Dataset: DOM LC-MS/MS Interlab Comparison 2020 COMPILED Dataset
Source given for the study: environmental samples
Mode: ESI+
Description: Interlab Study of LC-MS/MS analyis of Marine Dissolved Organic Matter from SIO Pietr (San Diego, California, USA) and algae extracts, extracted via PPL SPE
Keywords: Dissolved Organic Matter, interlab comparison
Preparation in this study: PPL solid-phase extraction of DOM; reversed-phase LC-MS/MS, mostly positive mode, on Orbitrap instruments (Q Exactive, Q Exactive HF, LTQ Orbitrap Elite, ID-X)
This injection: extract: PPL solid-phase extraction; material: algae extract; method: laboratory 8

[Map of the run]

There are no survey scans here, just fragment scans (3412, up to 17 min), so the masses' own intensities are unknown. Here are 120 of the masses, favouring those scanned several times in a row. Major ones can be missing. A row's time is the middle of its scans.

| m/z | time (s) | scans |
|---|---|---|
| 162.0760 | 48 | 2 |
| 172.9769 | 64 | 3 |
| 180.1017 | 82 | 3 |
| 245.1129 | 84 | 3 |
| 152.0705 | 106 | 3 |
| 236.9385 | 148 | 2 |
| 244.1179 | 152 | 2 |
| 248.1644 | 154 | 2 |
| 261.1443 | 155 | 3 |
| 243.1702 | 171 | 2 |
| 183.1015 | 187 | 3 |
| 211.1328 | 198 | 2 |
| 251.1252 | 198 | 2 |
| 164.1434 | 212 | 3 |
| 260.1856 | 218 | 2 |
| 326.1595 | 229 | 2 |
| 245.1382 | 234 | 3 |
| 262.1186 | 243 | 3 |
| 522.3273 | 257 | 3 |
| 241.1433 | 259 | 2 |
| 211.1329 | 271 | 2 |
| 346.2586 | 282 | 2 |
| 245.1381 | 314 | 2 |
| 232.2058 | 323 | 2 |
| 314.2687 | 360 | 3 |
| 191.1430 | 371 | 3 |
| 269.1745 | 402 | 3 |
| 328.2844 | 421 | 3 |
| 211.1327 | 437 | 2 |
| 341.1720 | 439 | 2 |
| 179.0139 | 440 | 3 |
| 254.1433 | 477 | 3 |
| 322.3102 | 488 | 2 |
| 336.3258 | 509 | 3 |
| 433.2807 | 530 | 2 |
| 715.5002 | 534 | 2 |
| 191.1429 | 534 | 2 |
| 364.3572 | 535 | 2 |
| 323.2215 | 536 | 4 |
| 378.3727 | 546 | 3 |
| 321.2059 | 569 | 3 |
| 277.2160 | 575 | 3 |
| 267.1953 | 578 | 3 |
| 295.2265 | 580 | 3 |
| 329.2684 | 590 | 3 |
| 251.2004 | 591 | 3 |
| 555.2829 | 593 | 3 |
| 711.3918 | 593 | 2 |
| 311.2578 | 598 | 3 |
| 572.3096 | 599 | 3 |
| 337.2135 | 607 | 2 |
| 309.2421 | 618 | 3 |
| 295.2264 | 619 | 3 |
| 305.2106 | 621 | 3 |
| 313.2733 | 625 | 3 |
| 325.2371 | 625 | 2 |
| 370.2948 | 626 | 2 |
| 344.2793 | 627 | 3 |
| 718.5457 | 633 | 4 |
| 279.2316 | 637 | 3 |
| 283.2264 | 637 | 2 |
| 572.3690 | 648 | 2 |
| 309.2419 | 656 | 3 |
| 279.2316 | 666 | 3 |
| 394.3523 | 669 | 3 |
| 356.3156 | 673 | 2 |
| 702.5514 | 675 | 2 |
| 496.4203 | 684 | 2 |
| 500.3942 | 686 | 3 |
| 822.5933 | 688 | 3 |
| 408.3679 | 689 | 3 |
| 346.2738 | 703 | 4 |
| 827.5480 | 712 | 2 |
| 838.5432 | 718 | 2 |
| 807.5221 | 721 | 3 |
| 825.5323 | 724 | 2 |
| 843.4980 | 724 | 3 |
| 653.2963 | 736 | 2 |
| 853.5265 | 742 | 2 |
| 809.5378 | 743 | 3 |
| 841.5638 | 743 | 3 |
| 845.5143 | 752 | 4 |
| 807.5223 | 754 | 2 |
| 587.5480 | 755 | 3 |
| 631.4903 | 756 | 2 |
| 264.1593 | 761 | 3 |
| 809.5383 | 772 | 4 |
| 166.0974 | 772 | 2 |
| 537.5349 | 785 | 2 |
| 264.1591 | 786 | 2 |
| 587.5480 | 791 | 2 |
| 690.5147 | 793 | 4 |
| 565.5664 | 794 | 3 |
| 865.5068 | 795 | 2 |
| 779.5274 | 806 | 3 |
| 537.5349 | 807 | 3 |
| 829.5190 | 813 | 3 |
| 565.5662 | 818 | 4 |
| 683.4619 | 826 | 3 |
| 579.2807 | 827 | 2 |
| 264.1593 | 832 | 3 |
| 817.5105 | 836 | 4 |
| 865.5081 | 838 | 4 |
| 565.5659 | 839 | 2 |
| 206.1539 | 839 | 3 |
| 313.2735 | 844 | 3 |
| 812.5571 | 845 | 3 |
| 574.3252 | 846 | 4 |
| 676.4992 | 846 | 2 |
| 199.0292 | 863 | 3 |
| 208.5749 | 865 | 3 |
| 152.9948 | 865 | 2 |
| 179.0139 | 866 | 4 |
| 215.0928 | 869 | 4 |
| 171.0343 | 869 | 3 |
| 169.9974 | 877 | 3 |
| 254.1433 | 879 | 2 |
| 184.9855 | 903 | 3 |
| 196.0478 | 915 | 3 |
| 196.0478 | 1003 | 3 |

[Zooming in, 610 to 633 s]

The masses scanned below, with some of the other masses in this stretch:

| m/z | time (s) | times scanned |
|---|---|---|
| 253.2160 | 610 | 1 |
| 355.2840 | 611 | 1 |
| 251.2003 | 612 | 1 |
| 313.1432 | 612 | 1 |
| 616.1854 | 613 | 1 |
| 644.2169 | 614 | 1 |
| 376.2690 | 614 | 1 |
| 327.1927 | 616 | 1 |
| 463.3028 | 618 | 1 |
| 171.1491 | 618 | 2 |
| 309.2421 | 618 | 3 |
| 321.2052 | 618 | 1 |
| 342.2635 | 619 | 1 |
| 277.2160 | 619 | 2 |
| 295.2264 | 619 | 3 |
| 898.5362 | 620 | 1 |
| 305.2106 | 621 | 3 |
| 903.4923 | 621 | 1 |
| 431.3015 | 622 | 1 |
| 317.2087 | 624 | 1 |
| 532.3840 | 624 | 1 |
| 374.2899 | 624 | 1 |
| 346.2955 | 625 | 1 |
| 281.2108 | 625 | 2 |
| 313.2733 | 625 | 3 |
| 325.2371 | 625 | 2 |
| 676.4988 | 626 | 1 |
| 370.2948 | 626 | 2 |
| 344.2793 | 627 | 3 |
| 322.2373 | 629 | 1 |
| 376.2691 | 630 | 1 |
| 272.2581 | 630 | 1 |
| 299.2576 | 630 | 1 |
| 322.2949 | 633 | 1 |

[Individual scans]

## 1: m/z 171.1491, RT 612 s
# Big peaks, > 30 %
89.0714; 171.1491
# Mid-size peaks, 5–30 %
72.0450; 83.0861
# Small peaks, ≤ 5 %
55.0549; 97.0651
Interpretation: Likely formula C9H18N2O ([M+H]+, ion C9H19N2O+).
Peak formulas, by exact mass:
  72.0450 C3H6NO+ (C6H13N lost)
  83.0861 C6H11+ (C3H8N2O lost)
  89.0714 C3H9N2O+ (C6H10 lost)
  171.1491 C9H19N2O+ precursor
Chance of each structure for C9H18N2O [M+H]+:
  3-Cyclohexyl-1,1-dimethylurea, CN(C)C(=O)NC1CCCCC1, p=0.28
  other, p=0.72

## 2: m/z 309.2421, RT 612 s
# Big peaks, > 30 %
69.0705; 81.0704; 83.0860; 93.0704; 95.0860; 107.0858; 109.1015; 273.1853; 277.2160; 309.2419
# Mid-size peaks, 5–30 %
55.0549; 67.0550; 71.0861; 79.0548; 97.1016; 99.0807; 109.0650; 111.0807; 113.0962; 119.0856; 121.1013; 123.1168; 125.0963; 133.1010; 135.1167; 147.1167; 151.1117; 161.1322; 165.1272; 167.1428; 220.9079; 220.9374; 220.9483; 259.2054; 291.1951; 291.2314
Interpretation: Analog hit: FA 18:1;O methyl ester | [M+H-H2O]+ | delta +13.9793 | +O -H2. That gives C19H33O3+. The formula is firmer than the structure.
Peak formulas, by exact mass:
  55.0549 C4H7+
  67.0550 C5H7+
  69.0705 C5H9+
  71.0861 C5H11+
  79.0548 C6H7+
  81.0704 C6H9+
  83.0860 C6H11+
  93.0704 C7H9+
  95.0860 C7H11+
  97.1016 C7H13+
  99.0807 C6H11O+
  107.0858 C8H11+
  109.0650 C7H9O+
  109.1015 C8H13+
  111.0807 C7H11O+
  119.0856 C9H11+
  121.1013 C9H13+
  123.1168 C9H15+
  125.0963 C8H13O+
  133.1010 C10H13+
  135.1167 C10H15+
  147.1167 C11H15+
  151.1117 C10H15O+
  161.1322 C12H17+
  165.1272 C11H17O+
  259.2054 C18H27O+
  277.2160 C18H29O2+ (CH4O lost)
  309.2419 C19H33O3+ precursor

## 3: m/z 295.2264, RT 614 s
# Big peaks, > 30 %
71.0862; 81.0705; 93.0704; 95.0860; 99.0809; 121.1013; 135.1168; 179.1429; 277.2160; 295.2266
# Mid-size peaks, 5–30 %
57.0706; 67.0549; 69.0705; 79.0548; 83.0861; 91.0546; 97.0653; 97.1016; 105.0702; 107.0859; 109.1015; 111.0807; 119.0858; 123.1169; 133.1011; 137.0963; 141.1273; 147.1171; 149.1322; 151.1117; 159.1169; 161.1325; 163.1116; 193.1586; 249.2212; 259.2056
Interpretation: The ion is C18H31O3+. Likely class: Fatty Acyls.
Peak formulas, by exact mass:
  57.0706 C4H9+
  67.0549 C5H7+
  69.0705 C5H9+
  71.0862 C5H11+
  79.0548 C6H7+
  81.0705 C6H9+
  83.0861 C6H11+
  91.0546 C7H7+
  93.0704 C7H9+
  95.0860 C7H11+
  97.0653 C6H9O+
  97.1016 C7H13+
  99.0809 C6H11O+
  105.0702 C8H9+
  107.0859 C8H11+
  109.1015 C8H13+
  111.0807 C7H11O+
  119.0858 C9H11+
  121.1013 C9H13+
  123.1169 C9H15+
  133.1011 C10H13+
  135.1168 C10H15+
  137.0963 C9H13O+
  141.1273 C9H17O+
  147.1171 C11H15+
  149.1322 C11H17+
  151.1117 C10H15O+
  159.1169 C12H15+
  161.1325 C12H17+
  163.1116 C11H15O+
  179.1429 C12H19O+
  193.1586 C13H21O+
  249.2212 C17H29O+ (CH2O2 lost)
  259.2056 C18H27O+ (2 H2O lost)
  277.2160 C18H29O2+ (H2O lost)
  295.2266 C18H31O3+ precursor

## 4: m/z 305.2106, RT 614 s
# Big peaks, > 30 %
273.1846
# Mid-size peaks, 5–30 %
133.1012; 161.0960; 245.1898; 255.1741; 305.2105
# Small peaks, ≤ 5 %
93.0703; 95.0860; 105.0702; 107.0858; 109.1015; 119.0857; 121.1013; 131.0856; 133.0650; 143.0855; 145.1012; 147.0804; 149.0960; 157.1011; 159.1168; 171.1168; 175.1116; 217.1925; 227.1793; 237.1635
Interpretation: The ion is C19H29O3+.
Peak formulas, by exact mass:
  119.0857 C9H11+
  133.1012 C10H13+
  145.1012 C11H13+
  161.0960 C11H13O+
  245.1898 C17H25O+ (C2H4O2 lost)
  255.1741 C18H23O+
  273.1846 C18H25O2+ (CH4O lost)
  305.2105 C19H29O3+ precursor
Chance of each structure for C19H28O3 [M+H]+:
  CCC=CC=C1C(=O)C=CC1CCCCCCCC(=O)OC, p=0.21
  other, p=0.79

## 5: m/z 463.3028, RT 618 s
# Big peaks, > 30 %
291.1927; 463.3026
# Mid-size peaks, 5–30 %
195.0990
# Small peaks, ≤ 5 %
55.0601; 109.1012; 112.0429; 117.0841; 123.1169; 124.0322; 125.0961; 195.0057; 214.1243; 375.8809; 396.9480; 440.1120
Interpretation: Best ion formula, uncertain: C25H44NaO6+. Another ion of the same compound would help confirm this.
Peak formulas, by exact mass:
  195.0990 C9H16NaO3+
  291.1927 C16H28NaO3+
  463.3026 C25H44NaO6+ precursor

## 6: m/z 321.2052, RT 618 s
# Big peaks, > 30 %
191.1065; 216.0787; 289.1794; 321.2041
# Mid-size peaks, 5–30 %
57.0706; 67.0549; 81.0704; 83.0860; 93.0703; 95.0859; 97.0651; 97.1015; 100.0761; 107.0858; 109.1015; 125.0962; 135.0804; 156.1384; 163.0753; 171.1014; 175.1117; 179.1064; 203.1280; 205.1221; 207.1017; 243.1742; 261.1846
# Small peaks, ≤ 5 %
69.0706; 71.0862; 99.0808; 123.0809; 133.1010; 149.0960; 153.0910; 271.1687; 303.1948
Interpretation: Losses from the precursor: CH4O to 289.1794, C2H4O2 to 261.1846. Candidate ion formulas, none certain: C19H29O4+, score 0.84. The first would be C19H28O4 as [M+H]+. If C19H29O4+: fragments: 289.1794 C18H25O3+, 271.1687 C18H23O2+, 261.1846 C17H25O2+, 243.1742 C17H23O+, 207.1017 C12H15O3+, 205.1221 C13H17O2+, 203.1280 C10H19O4+, 191.1065 C12H15O2+, 179.1064 C11H15O2+, 175.1117 C12H15O+, 171.1014 C9H15O3+, 163.0753 C10H11O2+, 153.0910 C9H13O2+, 135.0804 C9H11O+, 125.0962 C8H13O+, 109.1015 C8H13+, 107.0858 C8H11+, 99.0808 C6H11O+, 97.1015 C7H13+, 97.0651 C6H9O+, 95.0859 C7H11+, 93.0703 C7H9+, 83.0860 C6H11+, 81.0704 C6H9+, 71.0862 C5H11+, 67.0549 C5H7+, 57.0706 C4H9+. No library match.

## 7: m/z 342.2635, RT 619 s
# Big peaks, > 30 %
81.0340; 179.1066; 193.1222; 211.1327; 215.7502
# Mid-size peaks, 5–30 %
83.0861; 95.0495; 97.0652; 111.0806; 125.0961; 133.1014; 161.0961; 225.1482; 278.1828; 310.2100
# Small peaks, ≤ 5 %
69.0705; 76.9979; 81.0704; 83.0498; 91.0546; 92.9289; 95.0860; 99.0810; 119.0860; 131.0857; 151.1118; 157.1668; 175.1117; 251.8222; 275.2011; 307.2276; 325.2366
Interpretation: Tentatively the lipid FA 18:3;O2 methyl ester (C19H32O4, [M+NH4]+).
Peak formulas, by exact mass:
  69.0705 C5H9+
  81.0340 C5H5O+
  83.0861 C6H11+
  95.0495 C6H7O+
  95.0860 C7H11+
  97.0652 C6H9O+
  111.0806 C7H11O+
  119.0860 C9H11+
  125.0961 C8H13O+
  133.1014 C10H13+
  161.0961 C11H13O+
  179.1066 C11H15O2+
  211.1327 C12H19O3+
  225.1482 C13H21O3+

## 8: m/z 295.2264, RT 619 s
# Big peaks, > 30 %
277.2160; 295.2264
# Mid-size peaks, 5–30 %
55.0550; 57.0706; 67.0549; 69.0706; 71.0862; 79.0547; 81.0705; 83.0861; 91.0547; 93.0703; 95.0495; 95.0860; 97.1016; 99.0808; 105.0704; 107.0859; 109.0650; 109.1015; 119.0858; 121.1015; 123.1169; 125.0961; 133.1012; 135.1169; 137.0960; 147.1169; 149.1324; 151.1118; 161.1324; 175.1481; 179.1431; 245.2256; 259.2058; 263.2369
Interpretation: The ion is C18H31O3+.
Peak formulas, by exact mass:
  55.0550 C4H7+
  57.0706 C4H9+
  67.0549 C5H7+
  69.0706 C5H9+
  71.0862 C5H11+
  79.0547 C6H7+
  81.0705 C6H9+
  83.0861 C6H11+
  91.0547 C7H7+
  93.0703 C7H9+
  95.0495 C6H7O+
  95.0860 C7H11+
  97.1016 C7H13+
  99.0808 C6H11O+
  105.0704 C8H9+
  107.0859 C8H11+
  109.0650 C7H9O+
  109.1015 C8H13+
  119.0858 C9H11+
  121.1015 C9H13+
  123.1169 C9H15+
  125.0961 C8H13O+
  133.1012 C10H13+
  135.1169 C10H15+
  137.0960 C9H13O+
  147.1169 C11H15+
  149.1324 C11H17+
  151.1118 C10H15O+
  161.1324 C12H17+
  175.1481 C13H19+
  179.1431 C12H19O+
  259.2058 C18H27O+ (2 H2O lost)
  277.2160 C18H29O2+ (H2O lost)
  295.2264 C18H31O3+ precursor

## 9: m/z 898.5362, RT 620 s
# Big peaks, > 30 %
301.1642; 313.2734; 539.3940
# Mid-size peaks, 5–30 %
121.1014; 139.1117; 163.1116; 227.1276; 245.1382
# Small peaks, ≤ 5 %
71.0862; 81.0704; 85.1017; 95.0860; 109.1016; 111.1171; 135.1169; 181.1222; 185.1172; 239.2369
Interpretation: Likely formula C43H76O18 ([M+NH4]+, ion C43H80NO18+).
Peak formulas, by exact mass:
  95.0860 C7H11+
  121.1014 C9H13+
  139.1117 C9H15O+
  163.1116 C11H15O+
  227.1276 C12H19O4+
  245.1382 C12H21O5+
  301.1642 C15H25O6+
  313.2734 C19H37O3+
  539.3940 C31H55O7+

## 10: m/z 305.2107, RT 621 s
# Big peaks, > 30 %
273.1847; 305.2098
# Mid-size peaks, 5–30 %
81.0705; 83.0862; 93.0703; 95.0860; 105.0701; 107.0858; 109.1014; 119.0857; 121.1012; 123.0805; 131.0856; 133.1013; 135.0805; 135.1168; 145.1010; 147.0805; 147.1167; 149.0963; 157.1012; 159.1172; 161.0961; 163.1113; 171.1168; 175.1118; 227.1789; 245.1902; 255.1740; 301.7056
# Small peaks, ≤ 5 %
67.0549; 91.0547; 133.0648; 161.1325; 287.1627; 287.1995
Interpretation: The ion is C19H29O3+.
Peak formulas, by exact mass:
  67.0549 C5H7+
  81.0705 C6H9+
  83.0862 C6H11+
  91.0547 C7H7+
  93.0703 C7H9+
  95.0860 C7H11+
  105.0701 C8H9+
  107.0858 C8H11+
  109.1014 C8H13+
  119.0857 C9H11+
  121.1012 C9H13+
  123.0805 C8H11O+
  131.0856 C10H11+
  133.1013 C10H13+
  135.0805 C9H11O+
  135.1168 C10H15+
  145.1010 C11H13+
  147.0805 C10H11O+
  147.1167 C11H15+
  149.0963 C10H13O+
  157.1012 C12H13+
  159.1172 C12H15+
  161.0961 C11H13O+
  161.1325 C12H17+
  163.1113 C11H15O+
  171.1168 C13H15+
  175.1118 C12H15O+
  227.1789 C17H23+ (C2H6O3 lost)
  245.1902 C17H25O+ (C2H4O2 lost)
  255.1740 C18H23O+
  273.1847 C18H25O2+ (CH4O lost)
  305.2098 C19H29O3+ precursor
Chance of each structure for C19H28O3 [M+H]+:
  CCC=CC=C1C(=O)C=CC1CCCCCCCC(=O)OC, p=0.21
  other, p=0.79

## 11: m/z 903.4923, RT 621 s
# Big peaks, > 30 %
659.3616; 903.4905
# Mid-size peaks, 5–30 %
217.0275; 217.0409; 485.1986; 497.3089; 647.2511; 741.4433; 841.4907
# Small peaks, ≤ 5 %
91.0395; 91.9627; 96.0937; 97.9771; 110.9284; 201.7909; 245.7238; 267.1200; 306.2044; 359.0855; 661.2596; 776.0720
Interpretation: Appears at about the same time as scan 9, and together they fit one molecule, C43H76O18, as [M+NH4]+ there and [M+Na]+ here. The ion is then C43H76NaO18+.

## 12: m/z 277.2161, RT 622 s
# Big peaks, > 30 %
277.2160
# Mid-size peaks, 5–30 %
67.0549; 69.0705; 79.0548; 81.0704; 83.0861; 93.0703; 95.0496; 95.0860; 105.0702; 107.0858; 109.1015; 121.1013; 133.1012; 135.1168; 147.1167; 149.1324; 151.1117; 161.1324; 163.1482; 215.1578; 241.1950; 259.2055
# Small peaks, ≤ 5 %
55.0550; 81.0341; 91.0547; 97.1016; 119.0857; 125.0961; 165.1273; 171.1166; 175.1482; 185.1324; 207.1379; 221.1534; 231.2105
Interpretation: The ion is C18H29O2+. Possibly formed in the source.
Peak formulas, by exact mass:
  55.0550 C4H7+
  67.0549 C5H7+
  69.0705 C5H9+
  79.0548 C6H7+
  81.0341 C5H5O+
  81.0704 C6H9+
  83.0861 C6H11+
  91.0547 C7H7+
  93.0703 C7H9+
  95.0496 C6H7O+
  95.0860 C7H11+
  97.1016 C7H13+
  105.0702 C8H9+
  107.0858 C8H11+
  109.1015 C8H13+
  119.0857 C9H11+
  121.1013 C9H13+
  125.0961 C8H13O+
  133.1012 C10H13+
  135.1168 C10H15+
  147.1167 C11H15+
  149.1324 C11H17+
  151.1117 C10H15O+
  161.1324 C12H17+
  163.1482 C12H19+
  165.1273 C11H17O+
  175.1482 C13H19+
  207.1379 C13H19O2+ (C5H10 lost)
  221.1534 C14H21O2+ (C4H8 lost)
  231.2105 C17H27+ (CH2O2 lost)
  241.1950 C18H25+ (2 H2O lost)
  259.2055 C18H27O+ (H2O lost)
  277.2160 C18H29O2+ precursor

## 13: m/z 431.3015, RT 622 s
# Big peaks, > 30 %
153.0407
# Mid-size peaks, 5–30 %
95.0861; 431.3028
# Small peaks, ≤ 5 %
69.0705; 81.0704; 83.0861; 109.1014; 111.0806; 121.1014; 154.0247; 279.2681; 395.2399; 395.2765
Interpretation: Small ions: 95.0861 C7H11+. Candidate ion formulas, none certain: C24H39N4O3+, score 0.41. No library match.

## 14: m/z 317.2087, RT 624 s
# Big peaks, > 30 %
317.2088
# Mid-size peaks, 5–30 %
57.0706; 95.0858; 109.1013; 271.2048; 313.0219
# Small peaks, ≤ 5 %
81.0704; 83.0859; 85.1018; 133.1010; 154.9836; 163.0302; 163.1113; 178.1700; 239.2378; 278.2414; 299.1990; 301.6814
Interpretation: The ion is C18H30NaO3+. Another ion of the same compound would help confirm this.

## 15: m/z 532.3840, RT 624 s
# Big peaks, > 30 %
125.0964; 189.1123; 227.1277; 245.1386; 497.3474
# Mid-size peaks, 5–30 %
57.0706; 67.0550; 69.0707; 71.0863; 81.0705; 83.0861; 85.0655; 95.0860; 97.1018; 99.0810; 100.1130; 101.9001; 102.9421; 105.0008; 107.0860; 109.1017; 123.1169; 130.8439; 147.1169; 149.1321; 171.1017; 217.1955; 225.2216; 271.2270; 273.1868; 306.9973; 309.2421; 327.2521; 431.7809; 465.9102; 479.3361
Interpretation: Best ion formula, uncertain: C28H54NO8+.
Peak formulas, by exact mass:
  57.0706 C4H9+
  67.0550 C5H7+
  69.0707 C5H9+
  71.0863 C5H11+
  81.0705 C6H9+
  83.0861 C6H11+
  85.0655 C5H9O+
  95.0860 C7H11+
  97.1018 C7H13+
  99.0810 C6H11O+
  107.0860 C8H11+
  109.1017 C8H13+
  123.1169 C9H15+
  125.0964 C8H13O+
  147.1169 C11H15+
  149.1321 C11H17+
  171.1017 C9H15O3+
  189.1123 C9H17O4+
  217.1955 C16H25+
  225.2216 C15H29O+
  227.1277 C12H19O4+
  245.1386 C12H21O5+
  271.2270 C16H31O3+
  309.2421 C19H33O3+
  479.3361 C28H47O6+ (2 H2O + NH3 lost)
  497.3474 C28H49O7+ (H2O + NH3 lost)

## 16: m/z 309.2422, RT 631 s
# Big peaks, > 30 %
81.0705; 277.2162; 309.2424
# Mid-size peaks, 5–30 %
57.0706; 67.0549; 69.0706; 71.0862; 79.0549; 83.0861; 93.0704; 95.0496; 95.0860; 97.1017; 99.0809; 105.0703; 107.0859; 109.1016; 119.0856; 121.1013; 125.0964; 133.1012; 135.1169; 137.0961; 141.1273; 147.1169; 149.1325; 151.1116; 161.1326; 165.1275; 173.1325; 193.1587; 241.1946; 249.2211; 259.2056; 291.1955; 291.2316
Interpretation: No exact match. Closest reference: FA 18:1;O methyl ester ([M+H-H2O]+ 295.2632), shifted by +13.9793 (+O -H2). Ion formula C19H33O3+. The formula is firmer than the structure.
Peak formulas, by exact mass:
  57.0706 C4H9+
  67.0549 C5H7+
  69.0706 C5H9+
  71.0862 C5H11+
  79.0549 C6H7+
  81.0705 C6H9+
  83.0861 C6H11+
  93.0704 C7H9+
  95.0496 C6H7O+
  95.0860 C7H11+
  97.1017 C7H13+
  99.0809 C6H11O+
  105.0703 C8H9+
  107.0859 C8H11+
  109.1016 C8H13+
  119.0856 C9H11+
  121.1013 C9H13+
  125.0964 C8H13O+
  133.1012 C10H13+
  135.1169 C10H15+
  137.0961 C9H13O+
  147.1169 C11H15+
  149.1325 C11H17+
  151.1116 C10H15O+
  161.1326 C12H17+
  165.1275 C11H17O+
  193.1587 C13H21O+
  259.2056 C18H27O+
  277.2162 C18H29O2+ (CH4O lost)
  309.2424 C19H33O3+ precursor

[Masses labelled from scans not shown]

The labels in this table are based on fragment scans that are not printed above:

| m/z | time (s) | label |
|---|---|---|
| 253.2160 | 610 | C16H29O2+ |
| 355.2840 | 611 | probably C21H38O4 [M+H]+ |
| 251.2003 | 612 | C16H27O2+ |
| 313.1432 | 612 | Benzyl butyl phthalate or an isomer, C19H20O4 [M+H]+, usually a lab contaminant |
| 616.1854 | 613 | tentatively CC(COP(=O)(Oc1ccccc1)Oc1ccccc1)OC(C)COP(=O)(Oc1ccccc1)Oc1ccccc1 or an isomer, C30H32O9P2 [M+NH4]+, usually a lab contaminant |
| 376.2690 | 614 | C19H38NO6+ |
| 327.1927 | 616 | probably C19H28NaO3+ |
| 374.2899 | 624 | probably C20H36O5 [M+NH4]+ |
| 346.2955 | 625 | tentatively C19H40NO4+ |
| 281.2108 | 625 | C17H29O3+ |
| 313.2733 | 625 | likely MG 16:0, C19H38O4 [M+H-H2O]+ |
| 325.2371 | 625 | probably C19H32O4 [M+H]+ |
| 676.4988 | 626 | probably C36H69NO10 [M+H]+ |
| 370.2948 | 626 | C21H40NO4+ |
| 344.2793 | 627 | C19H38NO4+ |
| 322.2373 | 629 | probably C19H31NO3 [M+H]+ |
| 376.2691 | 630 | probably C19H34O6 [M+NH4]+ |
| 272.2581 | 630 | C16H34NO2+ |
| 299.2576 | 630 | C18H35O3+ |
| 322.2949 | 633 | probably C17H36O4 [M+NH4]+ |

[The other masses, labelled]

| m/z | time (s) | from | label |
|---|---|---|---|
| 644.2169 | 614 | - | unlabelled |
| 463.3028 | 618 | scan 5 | tentatively C25H44NaO6+ |
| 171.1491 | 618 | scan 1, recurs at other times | probably C9H18N2O [M+H]+ (perhaps background, or a peak's tail) |
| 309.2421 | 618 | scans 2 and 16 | C19H33O3+ |
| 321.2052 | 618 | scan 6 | unlabelled |
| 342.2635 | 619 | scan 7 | tentatively FA 18:3;O2 methyl ester, C19H32O4 [M+NH4]+ |
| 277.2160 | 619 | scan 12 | C18H29O2+ |
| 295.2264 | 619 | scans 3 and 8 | C18H31O3+ |
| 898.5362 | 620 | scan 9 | probably C43H76O18 [M+NH4]+ |
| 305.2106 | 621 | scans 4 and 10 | C19H29O3+ |
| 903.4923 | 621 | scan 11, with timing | probably [M+Na]+ of the molecule that gives 898.5362 (C43H76O18) |
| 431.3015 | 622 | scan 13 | unlabelled |
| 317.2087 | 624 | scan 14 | probably C18H30NaO3+ |
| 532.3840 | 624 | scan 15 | tentatively C28H54NO8+ |

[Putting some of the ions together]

- At 620 s, 2 masses probably come from one molecule, C43H76O18: 898.5362 [M+NH4]+ and 903.4923 [M+Na]+.